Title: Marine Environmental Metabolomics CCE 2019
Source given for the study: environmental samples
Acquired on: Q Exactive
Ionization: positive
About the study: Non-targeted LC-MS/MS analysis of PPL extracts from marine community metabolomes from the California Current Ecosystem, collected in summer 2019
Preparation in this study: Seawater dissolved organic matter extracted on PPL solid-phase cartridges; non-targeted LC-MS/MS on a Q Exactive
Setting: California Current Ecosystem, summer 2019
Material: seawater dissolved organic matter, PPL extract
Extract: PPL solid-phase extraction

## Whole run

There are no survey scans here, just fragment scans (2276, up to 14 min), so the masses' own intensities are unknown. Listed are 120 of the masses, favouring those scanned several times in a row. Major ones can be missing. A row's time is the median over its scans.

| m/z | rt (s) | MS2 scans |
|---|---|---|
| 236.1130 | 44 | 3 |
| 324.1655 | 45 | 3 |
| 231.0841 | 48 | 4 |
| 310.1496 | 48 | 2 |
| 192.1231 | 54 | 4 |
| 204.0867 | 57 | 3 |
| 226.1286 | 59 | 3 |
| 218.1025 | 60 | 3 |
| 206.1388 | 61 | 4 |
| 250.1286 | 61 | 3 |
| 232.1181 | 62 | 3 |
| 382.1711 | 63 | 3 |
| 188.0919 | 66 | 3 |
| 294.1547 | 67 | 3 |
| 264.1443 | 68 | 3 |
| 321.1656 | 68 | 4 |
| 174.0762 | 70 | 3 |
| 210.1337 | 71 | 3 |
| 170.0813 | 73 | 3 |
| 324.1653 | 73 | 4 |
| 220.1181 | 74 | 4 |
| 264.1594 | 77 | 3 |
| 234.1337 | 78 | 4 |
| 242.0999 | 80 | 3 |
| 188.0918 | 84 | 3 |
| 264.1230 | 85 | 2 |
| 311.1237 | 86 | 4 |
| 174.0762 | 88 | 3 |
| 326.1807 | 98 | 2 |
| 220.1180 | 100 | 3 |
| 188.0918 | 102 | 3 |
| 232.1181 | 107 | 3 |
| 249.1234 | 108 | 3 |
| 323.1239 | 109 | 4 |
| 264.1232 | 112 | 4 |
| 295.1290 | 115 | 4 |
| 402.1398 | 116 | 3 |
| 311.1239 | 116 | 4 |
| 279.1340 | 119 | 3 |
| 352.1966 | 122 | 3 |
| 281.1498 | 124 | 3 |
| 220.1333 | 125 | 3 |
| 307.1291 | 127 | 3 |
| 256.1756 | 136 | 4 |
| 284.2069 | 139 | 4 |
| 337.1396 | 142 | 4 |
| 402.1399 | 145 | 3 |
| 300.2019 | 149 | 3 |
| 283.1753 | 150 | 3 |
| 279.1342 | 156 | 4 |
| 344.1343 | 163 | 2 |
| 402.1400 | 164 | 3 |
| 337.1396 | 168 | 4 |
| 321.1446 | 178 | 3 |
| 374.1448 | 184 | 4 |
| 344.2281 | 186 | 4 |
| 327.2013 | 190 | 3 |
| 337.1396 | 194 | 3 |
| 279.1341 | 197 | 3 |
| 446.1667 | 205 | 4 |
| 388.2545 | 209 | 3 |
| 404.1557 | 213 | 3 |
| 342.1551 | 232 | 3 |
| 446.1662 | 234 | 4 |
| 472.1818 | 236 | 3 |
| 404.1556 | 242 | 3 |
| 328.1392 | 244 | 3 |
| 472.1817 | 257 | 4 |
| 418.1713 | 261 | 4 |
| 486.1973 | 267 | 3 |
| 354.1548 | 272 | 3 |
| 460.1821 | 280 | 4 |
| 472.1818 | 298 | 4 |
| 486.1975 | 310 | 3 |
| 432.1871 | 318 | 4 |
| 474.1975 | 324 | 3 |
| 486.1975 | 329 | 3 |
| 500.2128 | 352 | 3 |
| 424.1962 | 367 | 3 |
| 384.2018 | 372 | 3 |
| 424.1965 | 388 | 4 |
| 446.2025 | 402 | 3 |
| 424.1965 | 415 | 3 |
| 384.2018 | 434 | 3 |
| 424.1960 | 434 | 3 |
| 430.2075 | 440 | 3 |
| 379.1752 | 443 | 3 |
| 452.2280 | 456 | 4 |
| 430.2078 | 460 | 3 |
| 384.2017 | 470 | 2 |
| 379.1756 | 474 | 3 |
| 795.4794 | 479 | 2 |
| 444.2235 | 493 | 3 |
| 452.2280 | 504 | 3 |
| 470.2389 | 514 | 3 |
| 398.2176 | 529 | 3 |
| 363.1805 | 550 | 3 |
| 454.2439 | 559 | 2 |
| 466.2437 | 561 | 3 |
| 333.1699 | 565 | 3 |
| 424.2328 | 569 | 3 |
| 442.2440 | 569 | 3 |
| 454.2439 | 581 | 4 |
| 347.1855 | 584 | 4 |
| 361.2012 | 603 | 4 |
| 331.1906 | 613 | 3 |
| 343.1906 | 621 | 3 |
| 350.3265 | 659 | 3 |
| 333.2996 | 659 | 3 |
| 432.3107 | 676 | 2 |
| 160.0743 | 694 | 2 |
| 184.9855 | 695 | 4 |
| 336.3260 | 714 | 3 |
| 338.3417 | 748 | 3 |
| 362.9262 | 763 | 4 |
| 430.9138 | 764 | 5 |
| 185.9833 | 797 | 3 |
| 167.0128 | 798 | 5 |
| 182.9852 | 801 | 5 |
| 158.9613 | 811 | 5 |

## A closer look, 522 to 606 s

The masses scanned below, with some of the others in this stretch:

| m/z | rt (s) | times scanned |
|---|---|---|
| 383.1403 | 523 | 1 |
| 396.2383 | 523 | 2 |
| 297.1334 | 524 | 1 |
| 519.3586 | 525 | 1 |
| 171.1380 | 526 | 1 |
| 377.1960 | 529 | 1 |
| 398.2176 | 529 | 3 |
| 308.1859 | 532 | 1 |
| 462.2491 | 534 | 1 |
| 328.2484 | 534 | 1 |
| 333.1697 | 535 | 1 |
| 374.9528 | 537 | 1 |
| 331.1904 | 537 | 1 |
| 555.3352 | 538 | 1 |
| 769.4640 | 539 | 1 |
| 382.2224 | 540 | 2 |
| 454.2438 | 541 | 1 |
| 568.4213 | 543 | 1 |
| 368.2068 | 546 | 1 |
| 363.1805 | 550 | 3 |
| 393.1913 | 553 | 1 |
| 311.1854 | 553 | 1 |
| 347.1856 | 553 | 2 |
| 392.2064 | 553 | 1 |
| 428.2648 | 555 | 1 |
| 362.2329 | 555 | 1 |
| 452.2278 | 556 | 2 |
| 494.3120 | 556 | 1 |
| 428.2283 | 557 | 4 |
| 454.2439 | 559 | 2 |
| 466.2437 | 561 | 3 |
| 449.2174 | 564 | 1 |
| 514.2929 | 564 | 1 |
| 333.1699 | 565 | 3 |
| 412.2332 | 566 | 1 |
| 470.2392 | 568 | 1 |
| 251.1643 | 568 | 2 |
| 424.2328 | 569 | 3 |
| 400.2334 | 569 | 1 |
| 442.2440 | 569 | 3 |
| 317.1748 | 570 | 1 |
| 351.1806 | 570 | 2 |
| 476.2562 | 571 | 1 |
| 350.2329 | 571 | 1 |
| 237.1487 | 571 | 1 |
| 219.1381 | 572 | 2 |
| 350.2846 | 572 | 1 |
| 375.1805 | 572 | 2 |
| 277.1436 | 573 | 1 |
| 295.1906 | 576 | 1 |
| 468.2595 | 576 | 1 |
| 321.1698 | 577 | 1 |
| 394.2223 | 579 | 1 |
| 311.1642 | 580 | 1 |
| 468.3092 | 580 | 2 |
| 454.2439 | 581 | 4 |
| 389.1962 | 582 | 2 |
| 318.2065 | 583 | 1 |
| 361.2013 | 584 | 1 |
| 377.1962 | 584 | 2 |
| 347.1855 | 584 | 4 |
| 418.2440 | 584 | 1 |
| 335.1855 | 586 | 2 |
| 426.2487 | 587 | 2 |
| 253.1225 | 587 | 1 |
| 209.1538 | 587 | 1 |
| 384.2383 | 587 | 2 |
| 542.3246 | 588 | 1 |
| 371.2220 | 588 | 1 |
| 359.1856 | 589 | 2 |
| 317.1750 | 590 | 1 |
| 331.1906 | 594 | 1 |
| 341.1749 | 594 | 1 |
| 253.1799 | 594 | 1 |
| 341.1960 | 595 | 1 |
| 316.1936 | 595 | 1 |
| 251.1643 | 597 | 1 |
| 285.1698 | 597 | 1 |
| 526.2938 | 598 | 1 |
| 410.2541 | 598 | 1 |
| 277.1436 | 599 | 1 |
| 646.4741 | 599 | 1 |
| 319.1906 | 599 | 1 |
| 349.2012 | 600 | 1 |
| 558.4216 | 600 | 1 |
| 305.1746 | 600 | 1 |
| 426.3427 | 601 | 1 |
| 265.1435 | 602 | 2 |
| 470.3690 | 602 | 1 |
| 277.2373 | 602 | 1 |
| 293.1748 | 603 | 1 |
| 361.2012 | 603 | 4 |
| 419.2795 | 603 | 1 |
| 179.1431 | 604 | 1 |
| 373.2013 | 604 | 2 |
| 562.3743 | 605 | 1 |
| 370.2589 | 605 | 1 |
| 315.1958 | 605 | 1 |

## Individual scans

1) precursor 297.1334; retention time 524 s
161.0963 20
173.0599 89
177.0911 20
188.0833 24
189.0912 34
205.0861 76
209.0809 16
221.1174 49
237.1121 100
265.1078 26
Likely formula C15H20O6 ([M+H]+, ion C15H21O6+).
Peak assignments: 161.0963 = C11H13O+; 177.0911 = C11H13O2+; 188.0833 = C12H12O2+•; 189.0912 = C12H13O2+; 205.0861 = C12H13O3+ loss of C3H8O3; 209.0809 = C11H13O4+ loss of C4H8O2; 221.1174 = C13H17O3+ loss of C2H4O3; 237.1121 = C13H17O4+ loss of C2H4O2; 265.1078 = C14H17O5+ loss of CH4O

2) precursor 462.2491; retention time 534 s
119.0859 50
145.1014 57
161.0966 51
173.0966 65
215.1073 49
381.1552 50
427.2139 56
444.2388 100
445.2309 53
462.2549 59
Best ion formula, uncertain: C25H36NO7+.
Peak assignments: 119.0859 = C9H11+; 145.1014 = C11H13+; 161.0966 = C11H13O+; 173.0966 = C12H13O+; 215.1073 = C14H15O2+; 427.2139 = C25H31O6+ loss of H2O + NH3; 444.2388 = C25H34NO6+ loss of H2O; 462.2549 = C25H36NO7+ (precursor)

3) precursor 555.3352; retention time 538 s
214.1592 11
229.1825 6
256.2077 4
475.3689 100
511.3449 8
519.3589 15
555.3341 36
Precursor loses HCl to 519.3589, HPO3 to 475.3689.

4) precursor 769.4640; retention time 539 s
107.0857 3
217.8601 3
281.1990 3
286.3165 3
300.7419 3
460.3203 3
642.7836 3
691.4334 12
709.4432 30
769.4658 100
Precursor loses C2H4O2 to 709.4432. Fragments with one fitting formula: 107.0857 C8H11+.

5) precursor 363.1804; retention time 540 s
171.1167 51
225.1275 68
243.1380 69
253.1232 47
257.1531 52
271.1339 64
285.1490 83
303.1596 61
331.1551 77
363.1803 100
Likely formula C20H26O6 ([M+H]+, ion C20H27O6+).
Peak assignments: 171.1167 = C13H15+; 225.1275 = C16H17O+; 243.1380 = C16H19O2+; 253.1232 = C17H17O2+; 271.1339 = C17H19O3+ loss of C3H8O3; 285.1490 = C18H21O3+ loss of C2H6O3; 303.1596 = C18H23O4+ loss of C2H4O2; 331.1551 = C19H23O5+ loss of CH4O; 363.1803 = C20H27O6+ (precursor)

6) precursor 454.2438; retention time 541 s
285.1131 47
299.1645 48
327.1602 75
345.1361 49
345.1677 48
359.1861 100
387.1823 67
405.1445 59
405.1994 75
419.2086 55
Ion formula C23H36NO8+; adduct and structure open. This scan alone may not settle the call.

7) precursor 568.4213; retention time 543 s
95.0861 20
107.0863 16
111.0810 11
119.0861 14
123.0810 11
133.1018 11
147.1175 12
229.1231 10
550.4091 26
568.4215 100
Best ion formula, uncertain: C32H58NO7+.
Peak assignments: 95.0861 = C7H11+; 107.0863 = C8H11+; 111.0810 = C7H11O+; 119.0861 = C9H11+; 123.0810 = C8H11O+; 133.1018 = C10H13+; 147.1175 = C11H15+; 229.1231 = C15H17O2+; 568.4215 = C32H58NO7+ (precursor)

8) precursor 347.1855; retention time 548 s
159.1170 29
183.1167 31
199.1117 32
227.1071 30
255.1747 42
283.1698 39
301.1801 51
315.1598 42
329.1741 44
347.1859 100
Likely formula C20H26O5 ([M+H]+, ion C20H27O5+).
Peak assignments: 159.1170 = C12H15+; 183.1167 = C14H15+; 199.1117 = C14H15O+; 227.1071 = C15H15O2+; 255.1747 = C18H23O+ loss of C2H4O4; 283.1698 = C19H23O2+ loss of CH2O2 + H2O; 301.1801 = C19H25O3+ loss of CH2O2; 315.1598 = C19H23O4+ loss of CH4O; 347.1859 = C20H27O5+ (precursor)

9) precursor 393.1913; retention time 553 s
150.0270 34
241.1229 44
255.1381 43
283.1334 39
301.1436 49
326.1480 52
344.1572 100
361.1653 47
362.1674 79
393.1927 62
Likely formula C21H28O7 ([M+H]+, ion C21H29O7+).
Peak assignments: 241.1229 = C16H17O2+; 255.1381 = C17H19O2+; 283.1334 = C18H19O3+; 301.1436 = C18H21O4+ loss of C3H8O3; 361.1653 = C20H25O6+ loss of CH4O; 393.1927 = C21H29O7+ (precursor)

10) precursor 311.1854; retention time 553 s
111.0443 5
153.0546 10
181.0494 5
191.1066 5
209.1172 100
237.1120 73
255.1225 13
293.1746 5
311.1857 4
Likely formula C17H26O5 ([M+H]+, ion C17H27O5+).
Peak assignments: 111.0443 = C6H7O2+; 153.0546 = C8H9O3+; 181.0494 = C9H9O4+; 191.1066 = C12H15O2+; 209.1172 = C12H17O3+; 311.1857 = C17H27O5+ (precursor)

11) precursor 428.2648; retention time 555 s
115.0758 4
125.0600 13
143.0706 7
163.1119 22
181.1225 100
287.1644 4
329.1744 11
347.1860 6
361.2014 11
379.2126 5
Likely formula C22H34O7 ([M+NH4]+, ion C22H38NO7+).
Peak assignments: 115.0758 = C6H11O2+; 125.0600 = C7H9O2+; 143.0706 = C7H11O3+; 163.1119 = C11H15O+; 181.1225 = C11H17O2+; 347.1860 = C20H27O5+; 361.2014 = C21H29O5+; 379.2126 = C21H31O6+

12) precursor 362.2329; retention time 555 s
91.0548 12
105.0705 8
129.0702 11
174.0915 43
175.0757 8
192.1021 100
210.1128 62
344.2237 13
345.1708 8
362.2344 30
Ion formula C21H32NO4+; adduct and structure open.
Peak assignments: 91.0548 = C7H7+; 105.0705 = C8H9+; 129.0702 = C10H9+; 174.0915 = C11H12NO+; 175.0757 = C11H11O2+; 192.1021 = C11H14NO2+; 210.1128 = C11H16NO3+; 344.2237 = C21H30NO3+ loss of H2O; 362.2344 = C21H32NO4+ (precursor)

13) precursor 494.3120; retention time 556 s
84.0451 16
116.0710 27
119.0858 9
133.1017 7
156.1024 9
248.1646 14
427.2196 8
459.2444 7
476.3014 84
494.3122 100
Ion formula C27H44NO7+; adduct and structure open.
Peak assignments: 84.0451 = C4H6NO+; 116.0710 = C5H10NO2+; 119.0858 = C9H11+; 133.1017 = C10H13+; 156.1024 = C8H14NO2+; 248.1646 = C15H22NO2+; 476.3014 = C27H42NO6+ loss of H2O; 494.3122 = C27H44NO7+ (precursor)

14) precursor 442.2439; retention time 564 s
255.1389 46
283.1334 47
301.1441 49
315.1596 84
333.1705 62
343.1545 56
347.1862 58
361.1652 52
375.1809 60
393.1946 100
Likely formula C22H32O8 ([M+NH4]+, ion C22H36NO8+).
Peak assignments: 315.1596 = C19H23O4+; 333.1705 = C19H25O5+; 343.1545 = C20H23O5+; 347.1862 = C20H27O5+; 361.1652 = C20H25O6+; 375.1809 = C21H27O6+

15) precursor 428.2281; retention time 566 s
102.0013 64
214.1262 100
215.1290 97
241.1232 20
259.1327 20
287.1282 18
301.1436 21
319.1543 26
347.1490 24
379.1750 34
Likely formula C21H30O8 ([M+NH4]+, ion C21H34NO8+).

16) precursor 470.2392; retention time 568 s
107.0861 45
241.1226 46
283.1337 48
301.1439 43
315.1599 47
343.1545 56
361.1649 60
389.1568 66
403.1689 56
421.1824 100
Ion formula C23H36NO9+; adduct and structure open.
Peak assignments: 107.0861 = C8H11+; 241.1226 = C16H17O2+; 343.1545 = C20H23O5+; 361.1649 = C20H25O6+

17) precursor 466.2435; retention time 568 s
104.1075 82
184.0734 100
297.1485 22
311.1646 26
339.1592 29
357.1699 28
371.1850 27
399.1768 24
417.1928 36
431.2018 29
Fragments with one fitting formula: 104.1075 C5H14NO+. Possible markers: 104.1075 (choline).

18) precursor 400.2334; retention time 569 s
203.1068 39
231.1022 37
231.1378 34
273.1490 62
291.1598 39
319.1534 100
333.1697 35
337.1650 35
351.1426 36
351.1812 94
Likely formula C20H30O7 ([M+NH4]+, ion C20H34NO7+).
Peak assignments: 203.1068 = C13H15O2+; 273.1490 = C17H21O3+; 291.1598 = C17H23O4+; 333.1697 = C19H25O5+; 337.1650 = C18H25O6+; 351.1812 = C19H27O6+

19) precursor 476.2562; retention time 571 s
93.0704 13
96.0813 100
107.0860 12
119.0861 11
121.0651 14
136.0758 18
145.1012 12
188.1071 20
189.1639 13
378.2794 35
Precursor loses H3PO4 to 378.2794. Fragments with one fitting formula: 145.1012 C11H13+, 121.0651 C8H9O+, 119.0861 C9H11+, 107.0860 C8H11+, 96.0813 C6H10N+, 93.0704 C7H9+. Ranked ion formulas (unconfirmed): C26H39NO5P+ 0.33.

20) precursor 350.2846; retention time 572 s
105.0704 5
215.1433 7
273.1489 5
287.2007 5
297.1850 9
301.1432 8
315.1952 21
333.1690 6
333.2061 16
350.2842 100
Fragments with one fitting formula: 105.0704 C8H9+.

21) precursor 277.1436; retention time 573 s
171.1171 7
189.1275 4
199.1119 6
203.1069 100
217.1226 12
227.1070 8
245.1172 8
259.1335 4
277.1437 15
Level 3: related to the [M+H]+ ion of 9-(hydroxymethyl)-3,6-dimethyl-3,3a,4,5,9a,9b-hexahydroazuleno[4,5-b]furan-2,7-dione, CC1=C2C(=O)C=C(CO)C2C2OC(=O)C(C)C2CC1, with +CH2 (+14.0157 Da). Ion C16H21O4+, neutral C16H20O4. Treat the relationship as a lead only.
Peak assignments: 171.1171 = C13H15+; 189.1275 = C13H17O+ loss of C3H4O3; 199.1119 = C14H15O+ loss of C2H6O3; 203.1069 = C13H15O2+ loss of C3H6O2; 217.1226 = C14H17O2+ loss of C2H4O2; 227.1070 = C15H15O2+; 245.1172 = C15H17O3+ loss of CH4O; 259.1335 = C16H19O3+ loss of H2O; 277.1437 = C16H21O4+ (precursor)

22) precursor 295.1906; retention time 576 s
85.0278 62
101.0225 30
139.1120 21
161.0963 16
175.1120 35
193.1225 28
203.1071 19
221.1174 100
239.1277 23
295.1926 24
Likely formula C17H26O4 ([M+H]+, ion C17H27O4+).
Peak assignments: 85.0278 = C4H5O2+; 139.1120 = C9H15O+; 161.0963 = C11H13O+; 175.1120 = C12H15O+; 193.1225 = C12H17O2+; 221.1174 = C13H17O3+ loss of C4H10O; 239.1277 = C13H19O4+ loss of C4H8; 295.1926 = C17H27O4+ (precursor)

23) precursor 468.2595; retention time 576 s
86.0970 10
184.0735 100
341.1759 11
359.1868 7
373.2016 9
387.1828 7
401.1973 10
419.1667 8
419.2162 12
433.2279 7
Fragments with one fitting formula: 86.0970 C5H12N+.

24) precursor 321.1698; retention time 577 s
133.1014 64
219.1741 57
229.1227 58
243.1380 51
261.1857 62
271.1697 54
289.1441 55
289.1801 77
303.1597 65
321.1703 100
Likely formula C18H24O5 ([M+H]+, ion C18H25O5+).
Peak assignments: 133.1014 = C10H13+; 229.1227 = C15H17O2+ loss of C3H8O3; 243.1380 = C16H19O2+ loss of C2H6O3; 289.1441 = C17H21O4+ loss of CH4O; 303.1597 = C18H23O4+ loss of H2O; 321.1703 = C18H25O5+ (precursor)

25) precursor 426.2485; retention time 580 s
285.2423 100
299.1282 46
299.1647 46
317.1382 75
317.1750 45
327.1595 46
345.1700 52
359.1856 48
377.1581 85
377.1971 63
Likely formula C22H32O7 ([M+NH4]+, ion C22H36NO7+).
Peak assignments: 285.2423 = C17H33O3+; 299.1647 = C19H23O3+; 317.1750 = C19H25O4+; 327.1595 = C20H23O4+; 345.1700 = C20H25O5+; 359.1856 = C21H27O5+; 377.1971 = C21H29O6+

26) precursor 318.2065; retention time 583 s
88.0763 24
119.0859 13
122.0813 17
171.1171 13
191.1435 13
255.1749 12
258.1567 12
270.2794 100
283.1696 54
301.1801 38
Ion formula C19H28NO3+; adduct and structure open.
Peak assignments: 119.0859 = C9H11+; 171.1171 = C13H15+; 191.1435 = C13H19O+; 255.1749 = C18H23O+ loss of CH5NO2; 283.1696 = C19H23O2+ loss of H2O + NH3; 301.1801 = C19H25O3+ loss of NH3

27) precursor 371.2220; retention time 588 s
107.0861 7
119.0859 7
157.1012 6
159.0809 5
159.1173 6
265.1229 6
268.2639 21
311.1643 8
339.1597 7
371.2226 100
Ion formula C23H31O4+; adduct and structure open.
Peak assignments: 107.0861 = C8H11+; 119.0859 = C9H11+; 157.1012 = C12H13+; 159.0809 = C11H11O+; 159.1173 = C12H15+; 311.1643 = C20H23O3+ loss of C3H8O; 371.2226 = C23H31O4+ (precursor)

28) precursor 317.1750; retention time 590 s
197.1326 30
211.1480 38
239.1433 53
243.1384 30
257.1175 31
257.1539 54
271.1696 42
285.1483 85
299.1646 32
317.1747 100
Ion formula C19H25O4+; adduct and structure open.
Peak assignments: 197.1326 = C15H17+; 211.1480 = C16H19+; 239.1433 = C17H19O+ loss of C2H6O3; 243.1384 = C16H19O2+ loss of C3H6O2; 257.1175 = C16H17O3+ loss of C3H8O; 257.1539 = C17H21O2+ loss of C2H4O2; 271.1696 = C18H23O2+ loss of CH2O2; 299.1646 = C19H23O3+ loss of H2O; 317.1747 = C19H25O4+ (precursor)

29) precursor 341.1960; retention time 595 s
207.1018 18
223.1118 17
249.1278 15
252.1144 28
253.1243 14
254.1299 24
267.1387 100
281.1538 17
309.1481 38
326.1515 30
Best ion formula, uncertain: C18H29O6+. This scan alone may not settle the call.

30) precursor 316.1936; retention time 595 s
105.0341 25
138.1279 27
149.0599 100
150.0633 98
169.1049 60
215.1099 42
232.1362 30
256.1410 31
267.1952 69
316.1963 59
Likely formula C16H29NO3S ([M+H]+, ion C16H30NO3S+). This scan alone may not settle the call.
Peak assignments: 105.0341 = C7H5O+; 138.1279 = C9H16N+; 149.0599 = C9H9O2+; 169.1049 = C10H17S+; 215.1099 = C11H19O2S+; 316.1963 = C16H30NO3S+ (precursor)

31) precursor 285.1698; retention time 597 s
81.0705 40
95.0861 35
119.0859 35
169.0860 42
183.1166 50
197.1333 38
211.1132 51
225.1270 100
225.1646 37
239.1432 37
Likely formula C15H24O5 ([M+H]+, ion C15H25O5+).
Peak assignments: 81.0705 = C6H9+; 95.0861 = C7H11+; 119.0859 = C9H11+; 169.0860 = C9H13O3+; 183.1166 = C14H15+

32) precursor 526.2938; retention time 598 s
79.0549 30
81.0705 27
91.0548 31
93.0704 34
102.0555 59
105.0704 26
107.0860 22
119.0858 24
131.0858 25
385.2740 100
Ion formula C27H45NO7P+; adduct and structure open. Likely class: Glycerophospholipids.
Peak assignments: 79.0549 = C6H7+; 81.0705 = C6H9+; 91.0548 = C7H7+; 93.0704 = C7H9+; 102.0555 = C4H8NO2+; 105.0704 = C8H9+; 107.0860 = C8H11+; 119.0858 = C9H11+; 131.0858 = C10H11+; 385.2740 = C25H37O3+

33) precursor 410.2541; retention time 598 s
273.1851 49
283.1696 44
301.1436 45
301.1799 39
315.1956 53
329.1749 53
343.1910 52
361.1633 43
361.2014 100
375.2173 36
Likely formula C22H32O6 ([M+NH4]+, ion C22H36NO6+).
Peak assignments: 273.1851 = C18H25O2+; 283.1696 = C19H23O2+; 301.1799 = C19H25O3+; 315.1956 = C20H27O3+; 329.1749 = C20H25O4+; 343.1910 = C21H27O4+; 361.2014 = C21H29O5+; 375.2173 = C22H31O5+ loss of H2O + NH3

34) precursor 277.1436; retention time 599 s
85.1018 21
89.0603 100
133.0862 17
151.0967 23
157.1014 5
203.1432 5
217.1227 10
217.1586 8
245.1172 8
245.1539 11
Likely formula C16H20O4 ([M+H]+, ion C16H21O4+).
Peak assignments: 85.1018 = C6H13+; 151.0967 = C6H15O4+; 157.1014 = C12H13+; 203.1432 = C14H19O+ loss of C2H2O3; 217.1227 = C14H17O2+ loss of C2H4O2; 245.1172 = C15H17O3+ loss of CH4O

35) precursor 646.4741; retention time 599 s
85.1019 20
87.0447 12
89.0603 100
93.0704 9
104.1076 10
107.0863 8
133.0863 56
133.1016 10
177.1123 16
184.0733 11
Likely formula C31H64O12 ([M+NH4]+, ion C31H68NO12+). Likely class: Organooxygen compounds.
Peak assignments: 85.1019 = C6H13+; 87.0447 = C4H7O2+; 89.0603 = C4H9O2+; 93.0704 = C7H9+; 107.0863 = C8H11+; 133.0863 = C6H13O3+; 133.1016 = C10H13+; 177.1123 = C8H17O4+
Ranked candidates for C31H64O12 [M+NH4]+: CCCCCCCCCOCCOCCOCCOCCOCCOCCOCCOCCOCCOCCOCCO 27%; something else 73%

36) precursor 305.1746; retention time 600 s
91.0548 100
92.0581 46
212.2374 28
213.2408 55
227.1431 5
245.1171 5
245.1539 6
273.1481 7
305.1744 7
Ion formula C18H25O4+; adduct and structure open.

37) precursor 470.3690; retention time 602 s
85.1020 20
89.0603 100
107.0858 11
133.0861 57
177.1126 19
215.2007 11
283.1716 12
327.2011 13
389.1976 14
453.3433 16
[M+NH4]+ of C23H48O8; a weak lead is CCCCCCCCCOCCOCCOCCOCCOCCOCCOCCO or something close to it. Likely class: Organooxygen compounds.
Peak assignments: 85.1020 = C6H13+; 89.0603 = C4H9O2+; 107.0858 = C8H11+; 133.0861 = C6H13O3+; 177.1126 = C8H17O4+; 215.2007 = C13H27O2+; 453.3433 = C23H49O8+ loss of NH3
Ranked candidates for C23H48O8 [M+NH4]+: CCCCCCCCCOCCOCCOCCOCCOCCOCCOCCO 27%; something else 73%

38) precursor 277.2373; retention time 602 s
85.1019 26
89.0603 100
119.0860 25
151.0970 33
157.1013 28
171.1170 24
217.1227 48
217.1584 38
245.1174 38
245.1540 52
Ion formula C15H33O4+; adduct and structure open. This scan alone may not settle the call. Some main peaks are unassigned, so the spectrum may be mixed.

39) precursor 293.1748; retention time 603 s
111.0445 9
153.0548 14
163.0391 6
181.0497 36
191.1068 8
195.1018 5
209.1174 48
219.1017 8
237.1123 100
Likely formula C17H24O4 ([M+H]+, ion C17H25O4+).
Peak assignments: 111.0445 = C6H7O2+; 153.0548 = C8H9O3+; 163.0391 = C9H7O3+; 181.0497 = C9H9O4+; 191.1068 = C12H15O2+; 195.1018 = C11H15O3+ loss of C6H10O; 209.1174 = C12H17O3+ loss of C5H8O; 219.1017 = C13H15O3+ loss of C4H10O; 237.1123 = C13H17O4+ loss of C4H8

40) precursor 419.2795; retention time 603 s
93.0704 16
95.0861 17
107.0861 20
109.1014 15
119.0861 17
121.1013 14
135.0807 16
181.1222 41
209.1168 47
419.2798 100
Best ion formula, uncertain: C25H39O5+.
Peak assignments: 93.0704 = C7H9+; 95.0861 = C7H11+; 107.0861 = C8H11+; 109.1014 = C8H13+; 119.0861 = C9H11+; 121.1013 = C9H13+; 135.0807 = C9H11O+; 181.1222 = C11H17O2+; 419.2798 = C25H39O5+ (precursor)

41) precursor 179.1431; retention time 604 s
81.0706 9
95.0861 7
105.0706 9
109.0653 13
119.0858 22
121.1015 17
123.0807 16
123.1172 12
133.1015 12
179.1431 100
Likely formula C12H18O ([M+H]+, ion C12H19O+).
Peak assignments: 81.0706 = C6H9+ loss of C6H10O; 95.0861 = C7H11+ loss of C5H8O; 105.0706 = C8H9+ loss of C4H10O; 109.0653 = C7H9O+ loss of C5H10; 119.0858 = C9H11+ loss of C3H8O; 121.1015 = C9H13+ loss of C3H6O; 123.0807 = C8H11O+ loss of C4H8; 123.1172 = C9H15+ loss of C3H4O; 133.1015 = C10H13+ loss of C2H6O; 179.1431 = C12H19O+ (precursor)

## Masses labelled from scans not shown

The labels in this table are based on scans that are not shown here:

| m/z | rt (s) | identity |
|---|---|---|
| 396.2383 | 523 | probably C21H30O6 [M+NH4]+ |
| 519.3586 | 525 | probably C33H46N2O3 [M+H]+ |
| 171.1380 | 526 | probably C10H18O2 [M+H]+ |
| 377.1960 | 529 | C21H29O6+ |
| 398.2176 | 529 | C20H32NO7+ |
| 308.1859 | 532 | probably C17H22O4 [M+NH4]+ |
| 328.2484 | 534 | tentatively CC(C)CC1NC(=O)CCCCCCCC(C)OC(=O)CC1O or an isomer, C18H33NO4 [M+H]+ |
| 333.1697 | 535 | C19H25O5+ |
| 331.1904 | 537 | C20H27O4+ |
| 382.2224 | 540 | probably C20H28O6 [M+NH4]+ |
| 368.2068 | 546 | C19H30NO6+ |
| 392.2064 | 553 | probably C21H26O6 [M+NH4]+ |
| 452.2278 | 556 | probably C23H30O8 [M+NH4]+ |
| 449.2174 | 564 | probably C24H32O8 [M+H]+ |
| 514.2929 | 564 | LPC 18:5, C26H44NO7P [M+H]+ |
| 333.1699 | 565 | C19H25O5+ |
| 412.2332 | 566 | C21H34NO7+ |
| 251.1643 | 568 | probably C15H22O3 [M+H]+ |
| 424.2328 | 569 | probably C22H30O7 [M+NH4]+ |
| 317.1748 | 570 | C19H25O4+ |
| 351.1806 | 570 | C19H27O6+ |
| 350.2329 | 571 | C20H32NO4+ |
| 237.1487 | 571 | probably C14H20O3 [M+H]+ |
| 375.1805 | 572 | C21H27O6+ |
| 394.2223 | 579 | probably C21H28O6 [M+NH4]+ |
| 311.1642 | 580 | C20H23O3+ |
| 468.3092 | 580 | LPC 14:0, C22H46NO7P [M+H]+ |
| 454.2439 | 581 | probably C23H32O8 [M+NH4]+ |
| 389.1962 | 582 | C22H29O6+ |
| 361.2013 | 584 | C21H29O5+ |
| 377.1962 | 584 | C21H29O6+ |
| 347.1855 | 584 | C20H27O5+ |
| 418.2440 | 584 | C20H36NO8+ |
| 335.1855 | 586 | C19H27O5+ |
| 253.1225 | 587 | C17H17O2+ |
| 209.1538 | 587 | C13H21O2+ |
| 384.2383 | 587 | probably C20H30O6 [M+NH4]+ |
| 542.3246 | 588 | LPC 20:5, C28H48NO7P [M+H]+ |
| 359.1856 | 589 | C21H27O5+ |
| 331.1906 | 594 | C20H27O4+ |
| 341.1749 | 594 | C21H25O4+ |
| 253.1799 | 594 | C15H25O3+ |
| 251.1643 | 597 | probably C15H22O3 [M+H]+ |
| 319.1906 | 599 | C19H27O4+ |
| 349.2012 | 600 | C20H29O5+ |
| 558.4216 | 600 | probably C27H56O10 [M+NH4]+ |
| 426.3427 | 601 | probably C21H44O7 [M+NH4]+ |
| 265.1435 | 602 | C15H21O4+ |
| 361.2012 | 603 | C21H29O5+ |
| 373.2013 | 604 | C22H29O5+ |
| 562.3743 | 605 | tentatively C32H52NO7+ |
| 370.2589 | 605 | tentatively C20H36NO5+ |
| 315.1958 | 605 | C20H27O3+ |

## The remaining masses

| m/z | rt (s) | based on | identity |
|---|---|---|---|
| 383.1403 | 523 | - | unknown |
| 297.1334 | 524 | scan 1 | probably C15H20O6 [M+H]+ |
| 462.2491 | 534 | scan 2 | tentatively C25H36NO7+ |
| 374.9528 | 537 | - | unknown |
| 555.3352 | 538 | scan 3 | unknown |
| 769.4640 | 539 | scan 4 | unknown |
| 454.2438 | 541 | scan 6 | probably C23H36NO8+ |
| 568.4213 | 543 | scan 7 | tentatively C32H58NO7+ |
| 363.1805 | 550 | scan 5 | probably C20H26O6 [M+H]+ |
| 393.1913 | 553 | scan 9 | probably C21H28O7 [M+H]+ |
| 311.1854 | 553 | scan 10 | probably C17H26O5 [M+H]+ |
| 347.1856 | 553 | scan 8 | probably C20H26O5 [M+H]+ |
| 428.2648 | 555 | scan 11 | probably C22H34O7 [M+NH4]+ |
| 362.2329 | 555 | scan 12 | C21H32NO4+ |
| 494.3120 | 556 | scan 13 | C27H44NO7+ |
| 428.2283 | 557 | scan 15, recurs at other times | probably C21H30O8 [M+NH4]+ (perhaps background, or a peak's tail) |
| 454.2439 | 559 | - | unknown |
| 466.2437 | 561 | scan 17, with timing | probably [M+NH4]+ of the molecule that gives 449.2174 (C24H32O8) |
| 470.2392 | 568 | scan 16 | C23H36NO9+ |
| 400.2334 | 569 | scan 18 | probably C20H30O7 [M+NH4]+ |
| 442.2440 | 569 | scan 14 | probably C22H32O8 [M+NH4]+ |
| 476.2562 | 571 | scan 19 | unknown |
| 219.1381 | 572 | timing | probably [M+H-H2O]+ of the molecule that gives 237.1487 (C14H20O3) |
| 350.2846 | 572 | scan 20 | unknown |
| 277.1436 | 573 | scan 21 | probably C16H20O4 [M+H]+ |
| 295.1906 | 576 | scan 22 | probably C17H26O4 [M+H]+ |
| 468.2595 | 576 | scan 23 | unknown |
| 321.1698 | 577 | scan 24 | probably C18H24O5 [M+H]+ |
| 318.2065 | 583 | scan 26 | C19H28NO3+ |
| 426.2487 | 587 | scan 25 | probably C22H32O7 [M+NH4]+ |
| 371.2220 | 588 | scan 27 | C23H31O4+ |
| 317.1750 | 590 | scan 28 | C19H25O4+ |
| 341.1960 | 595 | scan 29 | tentatively C18H29O6+ |
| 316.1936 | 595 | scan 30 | probably C16H29NO3S [M+H]+ |
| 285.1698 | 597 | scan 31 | probably C15H24O5 [M+H]+ |
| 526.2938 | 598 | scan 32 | C27H45NO7P+ |
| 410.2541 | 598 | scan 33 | probably C22H32O6 [M+NH4]+ |
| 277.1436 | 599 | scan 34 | probably C16H20O4 [M+H]+ |
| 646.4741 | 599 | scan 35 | probably C31H64O12 [M+NH4]+ |
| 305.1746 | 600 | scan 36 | probably C18H25O4+ |
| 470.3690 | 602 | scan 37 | tentatively CCCCCCCCCOCCOCCOCCOCCOCCOCCOCCO or an isomer, C23H48O8 [M+NH4]+, usually a lab contaminant |
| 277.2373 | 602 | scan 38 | probably C15H33O4+ (the spectrum may be mixed) |
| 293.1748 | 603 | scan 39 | probably C17H24O4 [M+H]+ |
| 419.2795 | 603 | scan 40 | tentatively C25H39O5+ |
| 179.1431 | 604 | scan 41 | probably C12H18O [M+H]+ |

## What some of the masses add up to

- At 564 s, 2 masses probably come from one molecule, C24H32O8: 449.2174 [M+H]+ and 466.2437 [M+NH4]+.
- At 571 s, 2 masses probably come from one molecule, C14H20O3: 237.1487 [M+H]+ and 219.1381 [M+H-H2O]+.